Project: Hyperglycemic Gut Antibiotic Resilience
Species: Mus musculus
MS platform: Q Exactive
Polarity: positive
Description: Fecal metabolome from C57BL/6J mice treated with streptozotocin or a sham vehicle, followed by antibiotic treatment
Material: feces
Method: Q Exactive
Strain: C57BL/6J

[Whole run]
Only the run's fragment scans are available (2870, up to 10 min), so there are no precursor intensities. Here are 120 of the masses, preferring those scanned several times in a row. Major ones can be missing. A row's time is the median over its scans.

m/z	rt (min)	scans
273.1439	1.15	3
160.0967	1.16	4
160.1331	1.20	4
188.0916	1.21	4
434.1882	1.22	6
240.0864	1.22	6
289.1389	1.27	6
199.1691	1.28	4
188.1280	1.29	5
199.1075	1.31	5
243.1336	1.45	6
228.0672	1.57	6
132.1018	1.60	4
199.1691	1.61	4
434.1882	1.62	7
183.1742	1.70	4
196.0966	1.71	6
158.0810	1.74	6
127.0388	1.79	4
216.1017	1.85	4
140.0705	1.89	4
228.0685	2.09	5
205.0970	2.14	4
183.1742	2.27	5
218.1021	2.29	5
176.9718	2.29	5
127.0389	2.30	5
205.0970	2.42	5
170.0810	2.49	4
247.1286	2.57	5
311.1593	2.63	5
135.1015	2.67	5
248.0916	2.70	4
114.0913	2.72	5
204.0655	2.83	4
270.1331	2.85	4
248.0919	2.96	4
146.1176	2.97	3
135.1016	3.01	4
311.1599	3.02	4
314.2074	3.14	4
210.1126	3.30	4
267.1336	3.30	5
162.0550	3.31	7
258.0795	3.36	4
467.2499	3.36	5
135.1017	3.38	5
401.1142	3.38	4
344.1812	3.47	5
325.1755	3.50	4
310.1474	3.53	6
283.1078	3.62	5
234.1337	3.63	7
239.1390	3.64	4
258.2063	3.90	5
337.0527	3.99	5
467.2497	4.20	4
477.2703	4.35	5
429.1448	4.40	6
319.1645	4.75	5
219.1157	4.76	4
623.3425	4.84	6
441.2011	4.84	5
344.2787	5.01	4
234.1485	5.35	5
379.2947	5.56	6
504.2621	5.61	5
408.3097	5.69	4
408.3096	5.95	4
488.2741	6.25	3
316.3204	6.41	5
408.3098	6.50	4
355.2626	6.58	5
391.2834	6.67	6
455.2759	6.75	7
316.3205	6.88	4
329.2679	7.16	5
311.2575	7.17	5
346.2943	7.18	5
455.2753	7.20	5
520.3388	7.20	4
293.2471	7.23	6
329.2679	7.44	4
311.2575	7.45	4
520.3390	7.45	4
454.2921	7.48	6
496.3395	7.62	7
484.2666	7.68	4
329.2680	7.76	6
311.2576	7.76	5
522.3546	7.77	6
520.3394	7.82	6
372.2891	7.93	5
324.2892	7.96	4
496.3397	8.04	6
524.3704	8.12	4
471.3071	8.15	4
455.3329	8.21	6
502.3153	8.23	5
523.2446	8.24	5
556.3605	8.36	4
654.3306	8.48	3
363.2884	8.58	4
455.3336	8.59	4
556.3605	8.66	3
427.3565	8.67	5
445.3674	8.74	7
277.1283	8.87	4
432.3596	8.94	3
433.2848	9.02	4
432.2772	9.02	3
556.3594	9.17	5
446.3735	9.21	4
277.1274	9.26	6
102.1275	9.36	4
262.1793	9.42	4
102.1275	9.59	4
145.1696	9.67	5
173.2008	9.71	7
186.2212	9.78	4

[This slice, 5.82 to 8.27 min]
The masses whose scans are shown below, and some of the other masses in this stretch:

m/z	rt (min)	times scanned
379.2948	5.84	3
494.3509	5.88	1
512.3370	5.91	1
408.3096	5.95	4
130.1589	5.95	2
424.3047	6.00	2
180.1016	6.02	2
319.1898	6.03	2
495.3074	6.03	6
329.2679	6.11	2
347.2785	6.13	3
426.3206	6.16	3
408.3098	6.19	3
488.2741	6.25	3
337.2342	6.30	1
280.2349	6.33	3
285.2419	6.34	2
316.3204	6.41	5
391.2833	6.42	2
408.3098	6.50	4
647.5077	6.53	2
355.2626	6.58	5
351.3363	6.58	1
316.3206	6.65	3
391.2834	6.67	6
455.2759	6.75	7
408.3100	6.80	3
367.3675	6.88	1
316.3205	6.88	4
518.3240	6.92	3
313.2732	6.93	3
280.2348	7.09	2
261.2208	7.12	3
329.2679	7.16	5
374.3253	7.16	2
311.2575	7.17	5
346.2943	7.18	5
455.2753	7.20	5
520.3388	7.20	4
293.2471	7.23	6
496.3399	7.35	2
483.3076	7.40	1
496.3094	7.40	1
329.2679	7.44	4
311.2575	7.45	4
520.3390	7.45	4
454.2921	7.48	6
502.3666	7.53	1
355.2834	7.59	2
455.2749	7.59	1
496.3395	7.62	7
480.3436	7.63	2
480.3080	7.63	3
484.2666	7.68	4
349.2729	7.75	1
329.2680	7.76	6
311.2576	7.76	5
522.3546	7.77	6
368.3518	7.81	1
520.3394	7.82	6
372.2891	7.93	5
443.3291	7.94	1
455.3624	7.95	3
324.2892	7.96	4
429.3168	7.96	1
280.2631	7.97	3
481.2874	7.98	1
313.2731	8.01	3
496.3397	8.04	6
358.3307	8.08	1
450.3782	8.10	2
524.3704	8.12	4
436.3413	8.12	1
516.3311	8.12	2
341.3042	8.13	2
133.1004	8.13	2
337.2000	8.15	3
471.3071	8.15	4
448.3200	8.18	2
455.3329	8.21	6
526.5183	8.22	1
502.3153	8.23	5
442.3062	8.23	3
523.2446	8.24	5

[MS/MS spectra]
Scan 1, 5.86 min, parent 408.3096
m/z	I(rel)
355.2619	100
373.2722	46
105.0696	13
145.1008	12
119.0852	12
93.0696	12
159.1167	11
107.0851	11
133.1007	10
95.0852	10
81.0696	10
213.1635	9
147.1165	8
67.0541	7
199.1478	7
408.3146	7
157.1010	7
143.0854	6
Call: Composition C24H42NO4+; not identified further. (p = 1.00). Class: Steroids and steroid derivatives.
Annotated peaks:
67.0541 = C5H7+
81.0696 = C6H9+
93.0696 = C7H9+
95.0852 = C7H11+
105.0696 = C8H9+
107.0851 = C8H11+
119.0852 = C9H11+
133.1007 = C10H13+
143.0854 = C11H11+
145.1008 = C11H13+
147.1165 = C11H15+
157.1010 = C12H13+
159.1167 = C12H15+
199.1478 = C15H19+
213.1635 = C16H21+
355.2619 = C24H35O2+ loss of 2 H2O + NH3
373.2722 = C24H37O3+ loss of H2O + NH3
408.3146 = C24H42NO4+ (precursor)
Possible structures for C24H38O4 [M+NH4]+ (probability):
Apocholic acid, CC(CCC(=O)O)C1CCC2=C3CCC4CC(O)CCC4(C)C3CC(O)C21C (37%)
7alpha-hydroxy-3-oxo-5beta-cholan-24-oate, CC(CCC(=O)O)C1CCC2C3C(O)CC4CC(=O)CCC4(C)C3CCC12C (7%)
not listed (56%)

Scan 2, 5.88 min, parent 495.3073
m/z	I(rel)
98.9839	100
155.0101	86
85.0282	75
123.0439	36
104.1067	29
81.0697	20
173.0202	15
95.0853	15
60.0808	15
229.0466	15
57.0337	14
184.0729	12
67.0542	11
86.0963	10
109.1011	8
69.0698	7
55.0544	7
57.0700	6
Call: Composition C29H44NaO5+; not identified further. This ion alone may not settle the call. (p = 0.93).
Annotated peaks:
55.0544 = C4H7+
57.0337 = C3H5O+
57.0700 = C4H9+
67.0542 = C5H7+
69.0698 = C5H9+
81.0697 = C6H9+
85.0282 = C4H5O2+
95.0853 = C7H11+
109.1011 = C8H13+
123.0439 = C7H7O2+
173.0202 = C8H6NaO3+
229.0466 = C11H10NaO4+

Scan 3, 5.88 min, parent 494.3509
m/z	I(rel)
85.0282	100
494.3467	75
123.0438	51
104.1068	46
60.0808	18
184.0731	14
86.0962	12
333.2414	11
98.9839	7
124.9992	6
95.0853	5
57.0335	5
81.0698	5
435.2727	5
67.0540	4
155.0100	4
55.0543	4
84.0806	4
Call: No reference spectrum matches. No confident formula. Fragments with one fitting formula: 123.0438 C7H7O2+, 104.1068 C5H14NO+, 95.0853 C7H11+, 86.0962 C5H12N+, 85.0282 C4H5O2+, 81.0698 C6H9+, 60.0808 C3H10N+, 57.0335 C3H5O+.

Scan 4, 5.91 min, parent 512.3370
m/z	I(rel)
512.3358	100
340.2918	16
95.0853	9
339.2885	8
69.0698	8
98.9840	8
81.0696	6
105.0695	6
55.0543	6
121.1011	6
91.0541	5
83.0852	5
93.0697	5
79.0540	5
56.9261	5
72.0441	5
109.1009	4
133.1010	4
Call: Best ion formula, uncertain: C31H46NO5+. This ion alone may not settle the call. (p = 0.78).
Annotated peaks:
55.0543 = C4H7+
69.0698 = C5H9+
72.0441 = C3H6NO+
79.0540 = C6H7+
81.0696 = C6H9+
83.0852 = C6H11+
91.0541 = C7H7+
93.0697 = C7H9+
95.0853 = C7H11+
105.0695 = C8H9+
109.1009 = C8H13+
121.1011 = C9H13+
133.1010 = C10H13+
339.2885 = C21H39O3+ loss of C10H7NO2
512.3358 = C31H46NO5+ (precursor)

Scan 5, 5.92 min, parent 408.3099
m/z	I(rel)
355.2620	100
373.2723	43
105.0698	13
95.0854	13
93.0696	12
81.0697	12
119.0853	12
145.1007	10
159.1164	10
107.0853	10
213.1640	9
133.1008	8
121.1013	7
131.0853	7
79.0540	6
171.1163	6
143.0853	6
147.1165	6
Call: Composition C24H42NO4+; not identified further. (p = 1.00). Class: Steroids and steroid derivatives.
Annotated peaks:
79.0540 = C6H7+
81.0697 = C6H9+
93.0696 = C7H9+
95.0854 = C7H11+
105.0698 = C8H9+
107.0853 = C8H11+
119.0853 = C9H11+
121.1013 = C9H13+
131.0853 = C10H11+
133.1008 = C10H13+
143.0853 = C11H11+
145.1007 = C11H13+
147.1165 = C11H15+
159.1164 = C12H15+
171.1163 = C13H15+
213.1640 = C16H21+
355.2620 = C24H35O2+ loss of 2 H2O + NH3
373.2723 = C24H37O3+ loss of H2O + NH3
Possible structures for C24H38O4 [M+NH4]+ (probability):
Apocholic acid, CC(CCC(=O)O)C1CCC2=C3CCC4CC(O)CCC4(C)C3CC(O)C21C (37%)
7alpha-hydroxy-3-oxo-5beta-cholan-24-oate, CC(CCC(=O)O)C1CCC2C3C(O)CC4CC(=O)CCC4(C)C3CCC12C (7%)
not listed (56%)

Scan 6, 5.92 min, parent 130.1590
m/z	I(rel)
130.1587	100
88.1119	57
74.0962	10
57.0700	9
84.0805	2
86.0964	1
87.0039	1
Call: Composition C8H20N+; not identified further. (p = 1.00). Class: Organonitrogen compounds.
Annotated peaks:
57.0700 = C4H9+ loss of C4H11N
74.0962 = C4H12N+ loss of C4H8
88.1119 = C5H14N+ loss of C3H6
130.1587 = C8H20N+ (precursor)

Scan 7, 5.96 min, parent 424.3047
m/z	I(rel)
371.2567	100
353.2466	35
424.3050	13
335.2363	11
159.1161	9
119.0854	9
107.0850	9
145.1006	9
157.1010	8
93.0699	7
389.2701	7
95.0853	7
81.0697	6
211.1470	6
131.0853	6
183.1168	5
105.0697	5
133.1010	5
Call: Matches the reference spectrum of 3-Dehydrocholic acid. Formula C24H38O5, ion [M+NH4]+, structure C(C)(CCC(=O)O)C1CCC2C3C(O)CC4CC(=O)CCC4(C)C3CC(O)C12C. Belongs to Steroids and steroid derivatives.
Annotated peaks:
81.0697 = C6H9+
93.0699 = C7H9+
95.0853 = C7H11+
105.0697 = C8H9+
107.0850 = C8H11+
119.0854 = C9H11+
131.0853 = C10H11+
133.1010 = C10H13+
145.1006 = C11H13+
157.1010 = C12H13+
159.1161 = C12H15+
183.1168 = C14H15+
211.1470 = C16H19+
335.2363 = C24H31O+
353.2466 = C24H33O2+
371.2567 = C24H35O3+ loss of 2 H2O + NH3
424.3050 = C24H42NO5+ (precursor)

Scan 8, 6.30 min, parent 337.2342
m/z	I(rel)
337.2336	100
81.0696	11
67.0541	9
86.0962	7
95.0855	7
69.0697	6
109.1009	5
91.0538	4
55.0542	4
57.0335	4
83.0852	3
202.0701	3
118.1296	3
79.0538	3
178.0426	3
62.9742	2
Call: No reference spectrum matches. No confident formula. Fragments with one fitting formula: 109.1009 C8H13+, 95.0855 C7H11+, 91.0538 C7H7+, 86.0962 C5H12N+, 83.0852 C6H11+, 81.0696 C6H9+, 79.0538 C6H7+, 69.0697 C5H9+, 67.0541 C5H7+, 57.0335 C3H5O+, 55.0542 C4H7+.

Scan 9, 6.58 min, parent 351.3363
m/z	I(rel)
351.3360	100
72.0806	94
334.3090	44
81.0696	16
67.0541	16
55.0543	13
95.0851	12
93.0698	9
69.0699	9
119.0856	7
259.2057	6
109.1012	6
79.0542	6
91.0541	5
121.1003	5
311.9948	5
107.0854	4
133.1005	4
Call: Tentatively the lipid FA 18:2 amide of putrescine (C22H42N2O, [M+H]+). (p = 0.65).
Annotated peaks:
55.0543 = C4H7+
67.0541 = C5H7+
69.0699 = C5H9+
72.0806 = C4H10N+
79.0542 = C6H7+
81.0696 = C6H9+
91.0541 = C7H7+
93.0698 = C7H9+
95.0851 = C7H11+
107.0854 = C8H11+
109.1012 = C8H13+
119.0856 = C9H11+
121.1003 = C9H13+
133.1005 = C10H13+
334.3090 = C22H40NO+ loss of NH3
351.3360 = C22H43N2O+ (precursor)

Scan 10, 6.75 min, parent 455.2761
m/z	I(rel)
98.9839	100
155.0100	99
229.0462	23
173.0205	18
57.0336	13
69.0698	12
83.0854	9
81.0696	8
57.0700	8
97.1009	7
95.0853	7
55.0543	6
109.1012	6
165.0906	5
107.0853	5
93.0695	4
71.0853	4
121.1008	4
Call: Tentatively the lipid LPG O-15:1 (C21H43O8P, [M+H]+). (p = 0.69).
Annotated peaks:
55.0543 = C4H7+
57.0336 = C3H5O+
57.0700 = C4H9+
69.0698 = C5H9+
81.0696 = C6H9+
83.0854 = C6H11+
93.0695 = C7H9+
95.0853 = C7H11+
97.1009 = C7H13+
98.9839 = H4O4P+
107.0853 = C8H11+
109.1012 = C8H13+
155.0100 = C3H8O5P+
165.0906 = C10H13O2+
173.0205 = C3H10O6P+
229.0462 = C6H14O7P+

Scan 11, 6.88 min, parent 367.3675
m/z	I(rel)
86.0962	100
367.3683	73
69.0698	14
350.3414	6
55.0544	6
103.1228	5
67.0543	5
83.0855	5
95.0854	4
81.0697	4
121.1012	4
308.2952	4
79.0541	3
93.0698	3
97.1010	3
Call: Probably FA 18:1 amide of cadaverine, C23H46N2O, as [M+H]+. (p = 0.71).
Annotated peaks:
55.0544 = C4H7+
67.0543 = C5H7+
69.0698 = C5H9+
83.0855 = C6H11+
86.0962 = C5H12N+
103.1228 = C5H15N2+
350.3414 = C23H44NO+ loss of NH3
367.3683 = C23H47N2O+ (precursor)

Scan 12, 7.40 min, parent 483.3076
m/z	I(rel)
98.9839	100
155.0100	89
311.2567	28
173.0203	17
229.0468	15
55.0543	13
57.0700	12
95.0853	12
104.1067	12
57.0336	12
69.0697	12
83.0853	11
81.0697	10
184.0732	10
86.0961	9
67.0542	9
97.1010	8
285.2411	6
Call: C23H48O8P+; most likely C23H47O8P as [M+H]+. No structure assigned. (p = 0.92). Class: Glycerophospholipids.
Annotated peaks:
55.0543 = C4H7+
57.0336 = C3H5O+
57.0700 = C4H9+
67.0542 = C5H7+
69.0697 = C5H9+
81.0697 = C6H9+
83.0853 = C6H11+
95.0853 = C7H11+
97.1010 = C7H13+
98.9839 = H4O4P+
155.0100 = C3H8O5P+
173.0203 = C3H10O6P+
229.0468 = C6H14O7P+
285.2411 = C17H33O3+ loss of C6H15O5P
311.2567 = C19H35O3+

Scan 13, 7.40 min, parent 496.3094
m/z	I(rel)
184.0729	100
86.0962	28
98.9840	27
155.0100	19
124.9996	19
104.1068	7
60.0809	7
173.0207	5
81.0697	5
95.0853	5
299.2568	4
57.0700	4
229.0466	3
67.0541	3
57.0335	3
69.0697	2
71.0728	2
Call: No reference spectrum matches. No confident formula. Fragments with one fitting formula: 104.1068 C5H14NO+, 86.0962 C5H12N+, 60.0809 C3H10N+.

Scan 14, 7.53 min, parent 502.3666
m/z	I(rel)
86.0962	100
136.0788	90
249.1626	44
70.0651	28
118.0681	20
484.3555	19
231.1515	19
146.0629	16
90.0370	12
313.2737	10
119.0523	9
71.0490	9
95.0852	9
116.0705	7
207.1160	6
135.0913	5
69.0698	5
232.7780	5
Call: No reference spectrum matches. Ranked ion formulas (unconfirmed): C26H52N3O4S+ 0.26. Precursor loses H2O to 484.3555. Fragments with one fitting formula: 135.0913 C8H11N2+, 116.0705 C5H10NO2+, 95.0852 C7H11+, 86.0962 C5H12N+, 71.0490 C4H7O+, 70.0651 C4H8N+, 69.0698 C5H9+.

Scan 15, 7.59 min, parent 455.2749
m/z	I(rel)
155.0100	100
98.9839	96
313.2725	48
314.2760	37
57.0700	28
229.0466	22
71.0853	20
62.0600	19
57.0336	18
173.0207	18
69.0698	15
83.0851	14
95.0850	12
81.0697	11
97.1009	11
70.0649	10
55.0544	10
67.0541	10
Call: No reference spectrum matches. No confident formula. Fragments with one fitting formula: 97.1009 C7H13+, 95.0850 C7H11+, 83.0851 C6H11+, 81.0697 C6H9+, 71.0853 C5H11+, 70.0649 C4H8N+, 69.0698 C5H9+, 67.0541 C5H7+, 62.0600 C2H8NO+, 57.0700 C4H9+, 57.0336 C3H5O+, 55.0544 C4H7+.

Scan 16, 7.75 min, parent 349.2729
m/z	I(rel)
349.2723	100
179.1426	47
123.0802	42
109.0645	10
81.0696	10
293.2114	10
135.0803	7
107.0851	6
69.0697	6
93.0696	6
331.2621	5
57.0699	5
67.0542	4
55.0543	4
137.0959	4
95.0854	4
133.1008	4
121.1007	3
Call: Composition C22H37O3+; not identified further. (p = 1.00). Class: Fatty Acyls.
Annotated peaks:
55.0543 = C4H7+
57.0699 = C4H9+
67.0542 = C5H7+
69.0697 = C5H9+
81.0696 = C6H9+
93.0696 = C7H9+
95.0854 = C7H11+
107.0851 = C8H11+
109.0645 = C7H9O+
121.1007 = C9H13+
123.0802 = C8H11O+
133.1008 = C10H13+
135.0803 = C9H11O+
137.0959 = C9H13O+
179.1426 = C12H19O+ loss of C10H18O2
293.2114 = C18H29O3+ loss of C4H8
331.2621 = C22H35O2+ loss of H2O
349.2723 = C22H37O3+ (precursor)

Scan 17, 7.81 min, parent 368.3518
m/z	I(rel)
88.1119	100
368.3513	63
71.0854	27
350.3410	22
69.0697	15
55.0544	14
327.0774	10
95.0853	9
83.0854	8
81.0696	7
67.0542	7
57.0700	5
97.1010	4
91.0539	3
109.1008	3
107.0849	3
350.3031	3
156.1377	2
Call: C23H46NO2+; most likely C23H45NO2 as [M+H]+. No structure assigned. (p = 0.92).
Annotated peaks:
55.0544 = C4H7+
57.0700 = C4H9+
67.0542 = C5H7+
69.0697 = C5H9+
71.0854 = C5H11+
81.0696 = C6H9+
83.0854 = C6H11+
88.1119 = C5H14N+
95.0853 = C7H11+
350.3410 = C23H44NO+ loss of H2O
368.3513 = C23H46NO2+ (precursor)

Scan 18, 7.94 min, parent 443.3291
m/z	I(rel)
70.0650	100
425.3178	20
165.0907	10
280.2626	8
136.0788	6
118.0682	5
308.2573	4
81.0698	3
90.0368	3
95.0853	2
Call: Best formula C24H46N2O3S as [M+H]+; not identified further.
Annotated peaks:
70.0650 = C4H8N+
118.0682 = C5H12NS+
136.0788 = C5H14NOS+
165.0907 = C10H13O2+
280.2626 = C18H34NO+ loss of C6H13NO2S
308.2573 = C19H34NO2+ loss of C5H13NOS
425.3178 = C24H45N2O2S+ loss of H2O

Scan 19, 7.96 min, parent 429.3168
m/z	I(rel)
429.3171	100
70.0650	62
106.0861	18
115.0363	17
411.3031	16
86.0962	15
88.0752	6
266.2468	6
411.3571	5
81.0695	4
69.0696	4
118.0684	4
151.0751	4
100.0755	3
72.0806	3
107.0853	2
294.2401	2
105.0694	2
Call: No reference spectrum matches. No confident formula. Fragments with one fitting formula: 106.0861 C4H12NO2+, 100.0755 C5H10NO+, 88.0752 C4H10NO+, 86.0962 C5H12N+, 81.0695 C6H9+, 70.0650 C4H8N+, 69.0696 C5H9+.

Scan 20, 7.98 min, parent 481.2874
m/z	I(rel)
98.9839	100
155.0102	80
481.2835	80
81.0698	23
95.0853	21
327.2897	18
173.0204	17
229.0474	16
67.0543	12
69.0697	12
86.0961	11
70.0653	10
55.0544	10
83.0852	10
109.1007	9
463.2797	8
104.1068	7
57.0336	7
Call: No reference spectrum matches. Ranked ion formulas (unconfirmed): C23H42N2NaO7+ 0.48. Fragments with one fitting formula: 109.1007 C8H13+, 104.1068 C5H14NO+, 95.0853 C7H11+, 86.0961 C5H12N+, 83.0852 C6H11+, 81.0698 C6H9+, 70.0653 C4H8N+, 69.0697 C5H9+, 67.0543 C5H7+, 57.0336 C3H5O+, 55.0544 C4H7+.

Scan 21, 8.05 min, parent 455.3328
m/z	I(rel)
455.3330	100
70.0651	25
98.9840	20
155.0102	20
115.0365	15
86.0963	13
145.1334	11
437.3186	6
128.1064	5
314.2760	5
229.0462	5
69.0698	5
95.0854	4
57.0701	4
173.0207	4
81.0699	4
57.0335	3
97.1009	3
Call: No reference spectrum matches. No confident formula. Fragments with one fitting formula: 145.1334 C7H17N2O+, 97.1009 C7H13+, 95.0854 C7H11+, 86.0963 C5H12N+, 81.0699 C6H9+, 70.0651 C4H8N+, 69.0698 C5H9+, 57.0701 C4H9+, 57.0335 C3H5O+.

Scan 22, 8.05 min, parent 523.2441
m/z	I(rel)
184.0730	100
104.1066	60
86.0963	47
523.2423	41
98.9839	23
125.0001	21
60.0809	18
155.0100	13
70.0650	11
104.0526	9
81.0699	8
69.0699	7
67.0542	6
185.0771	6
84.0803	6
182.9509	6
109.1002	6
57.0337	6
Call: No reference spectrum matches. No confident formula. Fragments with one fitting formula: 109.1002 C8H13+, 104.1066 C5H14NO+, 86.0963 C5H12N+, 84.0803 C5H10N+, 81.0699 C6H9+, 70.0650 C4H8N+, 69.0699 C5H9+, 67.0542 C5H7+, 60.0809 C3H10N+, 57.0337 C3H5O+.

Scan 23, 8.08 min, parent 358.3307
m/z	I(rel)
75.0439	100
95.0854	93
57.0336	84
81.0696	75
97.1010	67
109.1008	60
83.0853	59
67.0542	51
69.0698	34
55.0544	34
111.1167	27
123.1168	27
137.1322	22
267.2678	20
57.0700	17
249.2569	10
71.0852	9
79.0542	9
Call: C21H44NO3+; most likely C21H40O3 as [M+NH4]+. No structure assigned. (p = 0.92).
Annotated peaks:
55.0544 = C4H7+
57.0336 = C3H5O+
57.0700 = C4H9+
67.0542 = C5H7+
69.0698 = C5H9+
71.0852 = C5H11+
75.0439 = C3H7O2+
79.0542 = C6H7+
81.0696 = C6H9+
83.0853 = C6H11+
95.0854 = C7H11+
97.1010 = C7H13+
109.1008 = C8H13+
111.1167 = C8H15+
123.1168 = C9H15+
137.1322 = C10H17+
249.2569 = C18H33+
267.2678 = C18H35O+ loss of C3H9NO2

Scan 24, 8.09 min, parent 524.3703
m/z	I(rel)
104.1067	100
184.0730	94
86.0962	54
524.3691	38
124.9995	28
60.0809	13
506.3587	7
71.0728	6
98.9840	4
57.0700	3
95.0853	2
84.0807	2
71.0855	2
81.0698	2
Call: Fragments are those of a lysophosphatidylcholine. Mass fits LPC 18:0, C26H54NO7P, as [M+H]+.
Annotated peaks:
60.0809 = C3H10N+
86.0962 = C5H12N+
104.1067 = C5H14NO+
124.9995 = C2H6O4P+
184.0730 = C5H15NO4P+
506.3587 = C26H53NO6P+ loss of H2O
524.3691 = C26H55NO7P+ (precursor)

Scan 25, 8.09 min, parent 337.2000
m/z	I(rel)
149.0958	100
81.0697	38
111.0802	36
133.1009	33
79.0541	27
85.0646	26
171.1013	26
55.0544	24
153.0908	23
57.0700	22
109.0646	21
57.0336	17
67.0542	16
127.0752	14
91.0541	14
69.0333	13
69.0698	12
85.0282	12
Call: C19H29O5+; most likely C19H28O5 as [M+H]+. No structure assigned. (p = 0.93).
Annotated peaks:
55.0544 = C4H7+
57.0336 = C3H5O+
57.0700 = C4H9+
67.0542 = C5H7+
69.0333 = C4H5O+
69.0698 = C5H9+
79.0541 = C6H7+
81.0697 = C6H9+
85.0282 = C4H5O2+
85.0646 = C5H9O+
91.0541 = C7H7+
109.0646 = C7H9O+
111.0802 = C7H11O+
127.0752 = C7H11O2+
133.1009 = C10H13+
149.0958 = C10H13O+ loss of C9H16O4
153.0908 = C9H13O2+ loss of C10H16O3
171.1013 = C9H15O3+ loss of C10H14O2

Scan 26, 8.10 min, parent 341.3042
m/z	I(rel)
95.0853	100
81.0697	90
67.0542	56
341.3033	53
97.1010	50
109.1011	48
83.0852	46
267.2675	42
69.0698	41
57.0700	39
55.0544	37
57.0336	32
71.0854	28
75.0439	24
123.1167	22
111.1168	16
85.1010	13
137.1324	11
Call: Comes out with scan 23, and the two masses fit one molecule, C21H40O3, as [M+NH4]+ there and [M+H]+ here. That would make the ion C21H41O3+.
Annotated peaks:
55.0544 = C4H7+
57.0336 = C3H5O+
57.0700 = C4H9+
67.0542 = C5H7+
69.0698 = C5H9+
71.0854 = C5H11+
81.0697 = C6H9+
83.0852 = C6H11+
85.1010 = C6H13+
95.0853 = C7H11+
97.1010 = C7H13+
109.1011 = C8H13+
111.1168 = C8H15+
123.1167 = C9H15+
137.1324 = C10H17+
267.2675 = C18H35O+ loss of C3H6O2
341.3033 = C21H41O3+ (precursor)

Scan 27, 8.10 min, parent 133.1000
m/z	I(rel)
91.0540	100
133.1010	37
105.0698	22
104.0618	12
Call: Composition C10H13+; not identified further. (p = 0.92).
Annotated peaks:
91.0540 = C7H7+ loss of C3H6
104.0618 = C8H8+•
105.0698 = C8H9+ loss of C2H4
133.1010 = C10H13+ (precursor)

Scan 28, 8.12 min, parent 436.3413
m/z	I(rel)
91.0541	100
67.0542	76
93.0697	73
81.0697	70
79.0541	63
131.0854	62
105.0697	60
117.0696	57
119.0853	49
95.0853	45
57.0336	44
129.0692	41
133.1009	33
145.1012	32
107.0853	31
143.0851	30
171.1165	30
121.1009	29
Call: Composition C26H46NO4+; not identified further. (p = 0.99).
Annotated peaks:
57.0336 = C3H5O+
67.0542 = C5H7+
79.0541 = C6H7+
81.0697 = C6H9+
91.0541 = C7H7+
93.0697 = C7H9+
95.0853 = C7H11+
105.0697 = C8H9+
107.0853 = C8H11+
117.0696 = C9H9+
119.0853 = C9H11+
121.1009 = C9H13+
129.0692 = C10H9+
131.0854 = C10H11+
133.1009 = C10H13+
143.0851 = C11H11+
145.1012 = C11H13+
171.1165 = C13H15+

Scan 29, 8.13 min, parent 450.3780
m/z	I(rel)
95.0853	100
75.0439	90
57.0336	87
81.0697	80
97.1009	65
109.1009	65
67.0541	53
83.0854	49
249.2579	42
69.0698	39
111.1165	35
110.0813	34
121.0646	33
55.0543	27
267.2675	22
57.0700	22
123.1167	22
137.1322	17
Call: C24H52NO6+; most likely C24H48O6 as [M+NH4]+. No structure assigned. (p = 0.96). Class: Fatty Acyls.
Annotated peaks:
55.0543 = C4H7+
57.0336 = C3H5O+
57.0700 = C4H9+
67.0541 = C5H7+
69.0698 = C5H9+
75.0439 = C3H7O2+
81.0697 = C6H9+
83.0854 = C6H11+
95.0853 = C7H11+
97.1009 = C7H13+
109.1009 = C8H13+
111.1165 = C8H15+
121.0646 = C8H9O+
123.1167 = C9H15+
137.1322 = C10H17+

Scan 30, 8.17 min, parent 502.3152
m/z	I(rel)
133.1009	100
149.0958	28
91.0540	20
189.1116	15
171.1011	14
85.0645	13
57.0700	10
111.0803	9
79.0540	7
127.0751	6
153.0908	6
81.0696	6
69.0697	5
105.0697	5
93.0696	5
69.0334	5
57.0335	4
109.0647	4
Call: Level 3: C29H40O6 | [M+NH4]+ | CCCc1ccc(C2OC(C(O)CO)C3OC(c4ccc(CCC)cc4)OC(CCC)C3O2)cc1 or isomer. (Benzene and substituted derivatives).
Annotated peaks:
79.0540 = C6H7+
85.0645 = C5H9O+
91.0540 = C7H7+
105.0697 = C8H9+
109.0647 = C7H9O+
133.1009 = C10H13+
149.0958 = C10H13O+
153.0908 = C9H13O2+
171.1011 = C9H15O3+
189.1116 = C9H17O4+

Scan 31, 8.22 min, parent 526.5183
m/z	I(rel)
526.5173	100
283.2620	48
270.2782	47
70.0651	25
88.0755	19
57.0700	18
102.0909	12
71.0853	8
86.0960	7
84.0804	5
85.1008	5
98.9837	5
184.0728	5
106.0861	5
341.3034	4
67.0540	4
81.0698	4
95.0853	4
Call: Composition C33H68NO3+; not identified further. (p = 0.98).
Annotated peaks:
57.0700 = C4H9+
67.0540 = C5H7+
71.0853 = C5H11+
81.0698 = C6H9+
85.1008 = C6H13+
95.0853 = C7H11+
270.2782 = C17H36NO+
283.2620 = C18H35O2+
341.3034 = C21H41O3+ loss of C12H27N
526.5173 = C33H68NO3+ (precursor)

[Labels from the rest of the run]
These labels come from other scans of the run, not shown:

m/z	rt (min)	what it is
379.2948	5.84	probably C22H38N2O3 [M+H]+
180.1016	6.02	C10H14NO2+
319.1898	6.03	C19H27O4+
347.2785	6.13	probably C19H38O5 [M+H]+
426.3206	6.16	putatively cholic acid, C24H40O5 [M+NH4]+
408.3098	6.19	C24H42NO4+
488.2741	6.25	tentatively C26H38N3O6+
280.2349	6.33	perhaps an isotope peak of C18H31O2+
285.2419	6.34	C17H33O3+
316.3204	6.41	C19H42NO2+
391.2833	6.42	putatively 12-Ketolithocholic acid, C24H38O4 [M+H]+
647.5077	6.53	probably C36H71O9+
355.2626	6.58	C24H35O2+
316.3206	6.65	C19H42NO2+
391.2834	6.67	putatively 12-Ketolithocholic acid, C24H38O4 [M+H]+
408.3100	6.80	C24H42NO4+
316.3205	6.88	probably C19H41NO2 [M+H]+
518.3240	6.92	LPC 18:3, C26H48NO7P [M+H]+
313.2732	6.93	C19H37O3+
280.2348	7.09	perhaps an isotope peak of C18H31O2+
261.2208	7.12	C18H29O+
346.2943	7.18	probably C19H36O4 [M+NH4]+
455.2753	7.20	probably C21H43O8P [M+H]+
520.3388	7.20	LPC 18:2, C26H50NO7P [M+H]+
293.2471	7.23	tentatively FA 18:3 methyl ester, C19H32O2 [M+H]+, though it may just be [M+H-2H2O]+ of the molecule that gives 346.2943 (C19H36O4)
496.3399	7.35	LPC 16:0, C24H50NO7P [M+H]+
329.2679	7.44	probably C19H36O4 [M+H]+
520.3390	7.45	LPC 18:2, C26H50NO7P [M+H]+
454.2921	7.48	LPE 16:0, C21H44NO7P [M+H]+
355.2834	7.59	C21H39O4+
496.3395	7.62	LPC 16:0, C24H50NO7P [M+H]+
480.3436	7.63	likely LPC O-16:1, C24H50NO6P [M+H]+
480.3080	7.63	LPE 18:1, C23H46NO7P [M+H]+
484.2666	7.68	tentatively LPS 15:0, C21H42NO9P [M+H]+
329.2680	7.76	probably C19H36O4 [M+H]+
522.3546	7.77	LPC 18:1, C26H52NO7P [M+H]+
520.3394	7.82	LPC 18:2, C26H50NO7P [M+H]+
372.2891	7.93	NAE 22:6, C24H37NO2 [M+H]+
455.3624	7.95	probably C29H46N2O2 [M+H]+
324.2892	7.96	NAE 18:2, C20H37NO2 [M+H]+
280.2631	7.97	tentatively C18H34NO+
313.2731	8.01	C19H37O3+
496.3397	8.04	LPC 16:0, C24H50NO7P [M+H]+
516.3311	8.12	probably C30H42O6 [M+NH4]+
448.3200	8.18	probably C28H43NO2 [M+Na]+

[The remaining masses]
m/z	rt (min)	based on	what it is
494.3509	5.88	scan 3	not assigned
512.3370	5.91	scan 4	tentatively C31H46NO5+
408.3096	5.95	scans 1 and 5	C24H42NO4+
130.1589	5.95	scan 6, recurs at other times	C8H20N+ (perhaps background, or a peak's tail)
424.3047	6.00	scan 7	putatively 3-Dehydrocholic acid, C24H38O5 [M+NH4]+
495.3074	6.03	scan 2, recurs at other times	probably C29H44NaO5+ (perhaps background, or a peak's tail)
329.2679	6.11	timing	probably [M+H-H2O]+ of the molecule that gives 347.2785 (C19H38O5)
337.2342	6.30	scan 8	not assigned
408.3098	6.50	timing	probably [M+NH4]+ of the molecule that gives 391.2833 (putatively 12-Ketolithocholic acid)
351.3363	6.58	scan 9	tentatively FA 18:2 amide of putrescine, C22H42N2O [M+H]+
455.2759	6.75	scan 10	tentatively LPG O-15:1, C21H43O8P [M+H]+
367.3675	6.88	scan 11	likely FA 18:1 amide of cadaverine, C23H46N2O [M+H]+
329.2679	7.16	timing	probably [M+H]+ of the molecule that gives 346.2943 (C19H36O4)
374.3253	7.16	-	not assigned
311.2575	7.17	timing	probably [M+H-H2O]+ of the molecule that gives 346.2943 (C19H36O4)
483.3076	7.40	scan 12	probably C23H47O8P [M+H]+
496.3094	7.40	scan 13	not assigned
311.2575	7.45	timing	probably [M+H-H2O]+ of the molecule that gives 329.2679 (C19H36O4)
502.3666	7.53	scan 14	not assigned
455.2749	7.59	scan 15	not assigned
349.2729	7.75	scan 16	C22H37O3+
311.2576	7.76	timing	probably [M+H-H2O]+ of the molecule that gives 329.2680 (C19H36O4)
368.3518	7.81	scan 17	probably C23H45NO2 [M+H]+
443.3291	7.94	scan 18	probably C24H46N2O3S [M+H]+
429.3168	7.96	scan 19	not assigned
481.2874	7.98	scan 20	not assigned
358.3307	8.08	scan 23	probably C21H40O3 [M+NH4]+
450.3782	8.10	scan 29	probably C24H48O6 [M+NH4]+
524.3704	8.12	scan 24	LPC 18:0, C26H54NO7P [M+H]+
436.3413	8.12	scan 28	C26H46NO4+
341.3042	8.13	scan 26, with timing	probably [M+H]+ of the molecule that gives 358.3307 (C21H40O3)
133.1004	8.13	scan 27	C10H13+
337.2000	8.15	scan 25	probably C19H28O5 [M+H]+
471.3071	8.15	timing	probably [M+K]+ of the molecule that gives 450.3782 (C24H48O6)
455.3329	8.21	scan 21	not assigned
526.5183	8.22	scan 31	C33H68NO3+
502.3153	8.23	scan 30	tentatively CCCc1ccc(C2OC(C(O)CO)C3OC(c4ccc(CCC)cc4)OC(CCC)C3O2)cc1 or an isomer, C29H40O6 [M+NH4]+
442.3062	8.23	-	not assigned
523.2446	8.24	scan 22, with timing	probably [M+K]+ of the molecule that gives 502.3153 (C29H40O6)

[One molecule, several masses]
- At 6.13 min, 2 masses probably come from one molecule, C19H38O5: 347.2785 [M+H]+ and 329.2679 [M+H-H2O]+.
- At 6.42 min, 2 masses probably come from one molecule, putatively 12-Ketolithocholic acid (C24H38O4): 391.2833 [M+H]+ and 408.3098 [M+NH4]+.
- At 7.18 min, 3 masses probably come from one molecule, C19H36O4: 346.2943 [M+NH4]+, 329.2679 [M+H]+ and 311.2575 [M+H-H2O]+.
- At 7.44 min, 2 masses probably come from one molecule, C19H36O4: 329.2679 [M+H]+ and 311.2575 [M+H-H2O]+.
- At 7.76 min, 2 masses probably come from one molecule, C19H36O4: 329.2680 [M+H]+ and 311.2576 [M+H-H2O]+.
- At 8.08 min, 2 masses probably come from one molecule, C21H40O3: 358.3307 [M+NH4]+ and 341.3042 [M+H]+.
- At 8.10 min, 2 masses probably come from one molecule, C24H48O6: 450.3782 [M+NH4]+ and 471.3071 [M+K]+.
- At 8.23 min, 2 masses probably come from one molecule, tentatively CCCc1ccc(C2OC(C(O)CO)C3OC(c4ccc(CCC)cc4)OC(CCC)C3O2)cc1 or an isomer (C29H40O6): 502.3153 [M+NH4]+ and 523.2446 [M+K]+.